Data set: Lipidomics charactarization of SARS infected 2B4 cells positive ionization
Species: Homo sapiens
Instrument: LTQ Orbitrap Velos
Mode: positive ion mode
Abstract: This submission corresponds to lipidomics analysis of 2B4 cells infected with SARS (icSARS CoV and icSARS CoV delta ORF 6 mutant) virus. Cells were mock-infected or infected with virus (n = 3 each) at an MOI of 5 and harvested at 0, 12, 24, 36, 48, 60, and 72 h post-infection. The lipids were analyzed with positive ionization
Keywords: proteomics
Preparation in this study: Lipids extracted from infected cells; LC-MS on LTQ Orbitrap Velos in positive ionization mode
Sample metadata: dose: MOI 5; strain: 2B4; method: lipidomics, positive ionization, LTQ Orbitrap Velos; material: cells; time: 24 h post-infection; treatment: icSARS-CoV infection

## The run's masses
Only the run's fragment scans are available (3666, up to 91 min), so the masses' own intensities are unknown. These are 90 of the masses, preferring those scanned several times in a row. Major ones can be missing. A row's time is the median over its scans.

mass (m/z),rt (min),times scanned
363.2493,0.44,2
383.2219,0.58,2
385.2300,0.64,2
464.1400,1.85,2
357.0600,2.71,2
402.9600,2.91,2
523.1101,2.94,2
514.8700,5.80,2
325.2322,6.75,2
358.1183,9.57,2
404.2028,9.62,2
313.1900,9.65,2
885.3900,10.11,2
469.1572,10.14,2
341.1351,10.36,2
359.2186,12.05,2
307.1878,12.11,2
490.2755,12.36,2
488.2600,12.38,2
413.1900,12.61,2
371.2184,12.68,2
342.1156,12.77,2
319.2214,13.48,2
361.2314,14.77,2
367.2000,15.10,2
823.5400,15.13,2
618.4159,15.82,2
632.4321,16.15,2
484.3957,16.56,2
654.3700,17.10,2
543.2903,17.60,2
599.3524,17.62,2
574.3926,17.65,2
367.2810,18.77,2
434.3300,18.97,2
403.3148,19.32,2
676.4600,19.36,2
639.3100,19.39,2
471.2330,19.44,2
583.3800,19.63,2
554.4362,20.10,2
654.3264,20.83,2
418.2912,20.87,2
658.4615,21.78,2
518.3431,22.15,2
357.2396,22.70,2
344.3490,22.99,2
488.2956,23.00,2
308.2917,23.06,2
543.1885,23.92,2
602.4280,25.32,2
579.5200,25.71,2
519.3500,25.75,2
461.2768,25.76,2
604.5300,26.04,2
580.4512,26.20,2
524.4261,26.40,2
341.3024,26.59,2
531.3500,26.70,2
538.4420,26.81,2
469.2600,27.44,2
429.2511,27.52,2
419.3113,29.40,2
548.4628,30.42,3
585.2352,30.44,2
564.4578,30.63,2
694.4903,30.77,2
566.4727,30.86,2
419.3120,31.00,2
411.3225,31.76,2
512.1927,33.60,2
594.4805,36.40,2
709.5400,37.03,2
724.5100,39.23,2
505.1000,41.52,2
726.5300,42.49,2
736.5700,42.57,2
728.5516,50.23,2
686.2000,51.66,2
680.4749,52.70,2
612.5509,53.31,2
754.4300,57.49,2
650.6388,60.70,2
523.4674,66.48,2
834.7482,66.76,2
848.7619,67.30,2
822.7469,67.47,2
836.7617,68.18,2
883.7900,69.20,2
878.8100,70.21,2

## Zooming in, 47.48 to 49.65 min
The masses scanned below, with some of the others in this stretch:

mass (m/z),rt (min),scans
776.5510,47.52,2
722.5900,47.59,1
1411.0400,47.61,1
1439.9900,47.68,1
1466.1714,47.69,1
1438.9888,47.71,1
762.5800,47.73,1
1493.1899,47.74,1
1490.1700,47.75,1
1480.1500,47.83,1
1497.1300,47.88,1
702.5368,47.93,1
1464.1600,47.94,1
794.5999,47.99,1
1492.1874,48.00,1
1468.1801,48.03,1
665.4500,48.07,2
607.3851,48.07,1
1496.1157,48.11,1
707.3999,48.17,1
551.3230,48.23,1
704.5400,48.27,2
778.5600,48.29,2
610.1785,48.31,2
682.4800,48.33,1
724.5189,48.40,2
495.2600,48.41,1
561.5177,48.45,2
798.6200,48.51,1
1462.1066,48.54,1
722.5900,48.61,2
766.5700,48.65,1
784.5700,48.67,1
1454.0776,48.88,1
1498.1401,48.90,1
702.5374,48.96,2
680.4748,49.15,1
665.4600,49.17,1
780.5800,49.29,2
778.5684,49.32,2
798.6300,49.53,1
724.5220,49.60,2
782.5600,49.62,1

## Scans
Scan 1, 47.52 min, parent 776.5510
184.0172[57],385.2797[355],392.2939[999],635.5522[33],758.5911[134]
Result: Tentative composition C45H79NO7P+. A better scan would help confirm this.

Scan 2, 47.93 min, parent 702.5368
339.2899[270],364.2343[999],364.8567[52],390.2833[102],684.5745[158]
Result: Tentative composition C39H77NO7P+. Likely class: Glycerophospholipids. A better scan would help confirm this.
Fragment ions:
- 339.2899 = C24H37N+•

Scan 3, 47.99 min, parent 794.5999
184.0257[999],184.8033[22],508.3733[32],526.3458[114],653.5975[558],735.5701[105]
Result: Tentative composition C46H85NO7P+. A better scan would help confirm this.

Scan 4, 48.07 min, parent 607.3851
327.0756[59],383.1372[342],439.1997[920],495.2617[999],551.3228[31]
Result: C38H56O4P+; most likely C38H55O4P as [M+H]+. No structure assigned. Likely class: Organic phosphoric acids and derivatives.
Fragment ions:
- 495.2617 = C30H40O4P+
- 439.1997 = C26H32O4P+
- 383.1372 = C22H24O4P+
- 327.0756 = C18H16O4P+
Structure candidates for C38H55O4P [M+H]+, most likely first:
- CC(C)(C)c1ccc(OP(=O)(Oc2ccc(C(C)(C)C)cc2C(C)(C)C)Oc2ccc(C(C)(C)C)cc2C(C)(C)C)cc1 (in silico) 0.16
- (2-tert-butylphenyl) bis(2,4-ditert-butylphenyl) phosphate, CC(C)(C)c1ccc(OP(=O)(Oc2ccccc2C(C)(C)C)Oc2ccc(C(C)(C)C)cc2C(C)(C)C)c(C(C)(C)C)c1 0.04
- other 0.80

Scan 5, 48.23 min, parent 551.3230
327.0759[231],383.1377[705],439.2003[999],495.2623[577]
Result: [M+H]+ of C34H47O4P; a weak lead is bis(2,4-ditert-butylphenyl) phenyl phosphate, CC(C)(C)c1ccc(OP(=O)(Oc2ccccc2)Oc2ccc(C(C)(C)C)cc2C(C)(C)C)c(C(C)(C)C)c1 or something close to it. Likely class: Organic phosphoric acids and derivatives.
Fragment ions:
- 495.2623 = C30H40O4P+
- 439.2003 = C26H32O4P+
- 383.1377 = C22H24O4P+
- 327.0759 = C18H16O4P+
Structure candidates for C34H47O4P [M+H]+, most likely first:
- bis(2,4-ditert-butylphenyl) phenyl phosphate, CC(C)(C)c1ccc(OP(=O)(Oc2ccccc2)Oc2ccc(C(C)(C)C)cc2C(C)(C)C)c(C(C)(C)C)c1 0.34
- other 0.66

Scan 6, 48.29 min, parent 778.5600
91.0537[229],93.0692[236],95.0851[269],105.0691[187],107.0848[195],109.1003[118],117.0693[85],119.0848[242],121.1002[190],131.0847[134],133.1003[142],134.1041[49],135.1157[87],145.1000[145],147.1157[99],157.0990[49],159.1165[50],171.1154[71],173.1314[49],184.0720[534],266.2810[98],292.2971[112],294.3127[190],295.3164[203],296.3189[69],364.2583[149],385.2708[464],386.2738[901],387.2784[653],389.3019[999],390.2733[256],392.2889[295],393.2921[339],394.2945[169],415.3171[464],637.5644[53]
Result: Tentative composition C45H79NO7P+. What was isolated is the M+2 isotope of that ion.

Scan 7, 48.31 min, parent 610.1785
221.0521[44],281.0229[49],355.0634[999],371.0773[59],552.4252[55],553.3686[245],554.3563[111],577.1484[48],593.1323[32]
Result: Likely siloxane background ion. A better scan would help confirm this.

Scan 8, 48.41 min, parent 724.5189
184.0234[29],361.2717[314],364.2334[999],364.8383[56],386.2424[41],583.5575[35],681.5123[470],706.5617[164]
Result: Tentative composition C41H75NO7P+. A better scan would help confirm this.
Fragment ions:
- 386.2424 = C20H37NO4P+
- 361.2717 = C23H37O3+

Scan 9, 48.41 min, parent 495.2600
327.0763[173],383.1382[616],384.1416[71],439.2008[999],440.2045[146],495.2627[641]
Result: [M+H]+ of C30H39O4P; a weak lead is tris(4-tert-butylphenyl) phosphate, CC(C)(C)c1ccc(OP(=O)(Oc2ccc(C(C)(C)C)cc2)Oc2ccc(C(C)(C)C)cc2)cc1 or something close to it.
Fragment ions:
- 495.2627 = C30H40O4P+ (precursor)
- 439.2008 = C26H32O4P+
- 383.1382 = C22H24O4P+
- 327.0763 = C18H16O4P+
Structure candidates for C30H39O4P [M+H]+, most likely first:
- tris(4-tert-butylphenyl) phosphate, CC(C)(C)c1ccc(OP(=O)(Oc2ccc(C(C)(C)C)cc2)Oc2ccc(C(C)(C)C)cc2)cc1 0.33
- Tris(tert-butylphenyl) phosphate, CC(C)(C)c1ccccc1OP(=O)(Oc1ccccc1C(C)(C)C)Oc1ccccc1C(C)(C)C 0.09
- tris[4-(2-methylpropyl)phenyl] phosphate, CC(C)Cc1ccc(OP(=O)(Oc2ccc(CC(C)C)cc2)Oc2ccc(CC(C)C)cc2)cc1 0.06
- other 0.52

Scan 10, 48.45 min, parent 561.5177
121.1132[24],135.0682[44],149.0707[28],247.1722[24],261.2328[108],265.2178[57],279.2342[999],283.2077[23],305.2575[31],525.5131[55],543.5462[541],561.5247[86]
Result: Tentative composition C37H69O3+. A better scan would help confirm this.

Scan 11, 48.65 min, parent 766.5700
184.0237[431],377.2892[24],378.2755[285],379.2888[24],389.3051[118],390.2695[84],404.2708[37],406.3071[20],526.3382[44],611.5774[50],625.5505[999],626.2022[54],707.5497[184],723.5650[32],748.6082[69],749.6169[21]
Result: Tentative composition C44H81NO7P+. Likely class: Glycerophospholipids. A better scan would help confirm this.
Fragment ions:
- 625.5505 = C42H73O3+
- 389.3051 = C28H39N+•

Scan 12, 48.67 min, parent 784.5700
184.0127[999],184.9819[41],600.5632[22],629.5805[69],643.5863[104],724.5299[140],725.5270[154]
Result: Tentative composition C44H81NO8P+. What was isolated is the M+2 isotope of that ion.

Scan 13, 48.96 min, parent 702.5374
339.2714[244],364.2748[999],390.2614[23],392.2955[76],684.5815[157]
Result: Tentative composition C39H77NO7P+. Likely class: Glycerophospholipids. A better scan would help confirm this.

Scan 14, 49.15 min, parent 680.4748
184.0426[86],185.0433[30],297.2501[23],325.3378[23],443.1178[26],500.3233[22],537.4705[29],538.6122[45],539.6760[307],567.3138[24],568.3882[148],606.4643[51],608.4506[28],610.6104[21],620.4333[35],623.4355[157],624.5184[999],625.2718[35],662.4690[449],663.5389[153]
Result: Tentative composition C42H67NO4P+. Another ion of the same compound would help confirm this. Much of the strong signal is not assigned to this ion.

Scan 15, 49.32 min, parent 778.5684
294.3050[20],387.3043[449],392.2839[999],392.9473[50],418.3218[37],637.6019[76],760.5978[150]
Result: Tentative composition C45H81NO7P+. A better scan would help confirm this.

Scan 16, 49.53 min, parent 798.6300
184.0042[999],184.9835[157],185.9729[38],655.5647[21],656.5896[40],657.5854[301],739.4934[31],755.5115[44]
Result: Tentative composition C46H89NO7P+.

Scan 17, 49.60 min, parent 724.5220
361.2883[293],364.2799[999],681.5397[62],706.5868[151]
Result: Tentative composition C41H75NO7P+. A better scan would help confirm this.

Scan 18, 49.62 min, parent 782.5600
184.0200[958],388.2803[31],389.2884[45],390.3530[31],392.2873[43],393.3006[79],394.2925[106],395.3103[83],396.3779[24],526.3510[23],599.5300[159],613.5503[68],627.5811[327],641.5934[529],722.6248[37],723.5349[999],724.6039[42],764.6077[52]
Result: Tentative composition C42H82NNaO8P+. A better scan would help confirm this.
Fragment ions:
- 641.5934 = C40H82O3P+
- 627.5811 = C39H80O3P+
- 599.5300 = C38H72NaO3+
- 395.3103 = C22H44NaO4+
- 394.2925 = C23H40NO4+
- 184.0200 = C5H7NNaO5+

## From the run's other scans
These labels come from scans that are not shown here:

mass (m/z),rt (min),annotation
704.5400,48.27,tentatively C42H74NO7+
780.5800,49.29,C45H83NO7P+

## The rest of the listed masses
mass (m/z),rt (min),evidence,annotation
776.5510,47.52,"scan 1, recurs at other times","tentatively C45H79NO7P+ (perhaps background, or a peak's tail)"
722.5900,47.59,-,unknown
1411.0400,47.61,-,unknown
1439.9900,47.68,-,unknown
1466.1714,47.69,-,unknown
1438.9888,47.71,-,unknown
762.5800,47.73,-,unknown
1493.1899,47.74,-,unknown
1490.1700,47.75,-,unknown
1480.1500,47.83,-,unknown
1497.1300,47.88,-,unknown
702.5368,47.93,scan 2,tentatively C39H77NO7P+
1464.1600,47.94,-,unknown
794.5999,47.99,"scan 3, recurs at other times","tentatively C46H85NO7P+ (perhaps background, or a peak's tail)"
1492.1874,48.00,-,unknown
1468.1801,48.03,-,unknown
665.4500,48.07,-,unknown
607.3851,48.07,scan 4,probably C38H55O4P [M+H]+
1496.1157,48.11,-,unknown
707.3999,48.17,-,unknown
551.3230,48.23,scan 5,"tentatively bis(2,4-ditert-butylphenyl) phenyl phosphate or an isomer, C34H47O4P [M+H]+, usually a lab contaminant"
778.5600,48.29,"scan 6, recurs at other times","perhaps an isotope peak of C45H79NO7P+ (perhaps background, or a peak's tail)"
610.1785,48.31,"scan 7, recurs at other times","probably a siloxane background ion (perhaps background, or a peak's tail)"
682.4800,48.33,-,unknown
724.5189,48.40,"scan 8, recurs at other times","tentatively C41H75NO7P+ (perhaps background, or a peak's tail)"
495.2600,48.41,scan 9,"tentatively tris(4-tert-butylphenyl) phosphate or an isomer, C30H39O4P [M+H]+, usually a lab contaminant"
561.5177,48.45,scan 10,tentatively C37H69O3+
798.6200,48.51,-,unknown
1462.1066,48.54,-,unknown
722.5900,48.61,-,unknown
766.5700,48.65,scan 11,tentatively C44H81NO7P+
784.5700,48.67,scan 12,perhaps an isotope peak of C44H81NO8P+
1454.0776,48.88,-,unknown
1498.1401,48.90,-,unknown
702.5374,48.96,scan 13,tentatively C39H77NO7P+
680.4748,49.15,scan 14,tentatively C42H67NO4P+ (the spectrum may be mixed)
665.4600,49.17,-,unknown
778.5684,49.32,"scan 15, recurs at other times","tentatively C45H81NO7P+ (perhaps background, or a peak's tail)"
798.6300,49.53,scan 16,tentatively C46H89NO7P+
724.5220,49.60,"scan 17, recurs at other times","tentatively C41H75NO7P+ (perhaps background, or a peak's tail)"
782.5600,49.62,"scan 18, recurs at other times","tentatively C42H82NNaO8P+ (perhaps background, or a peak's tail)"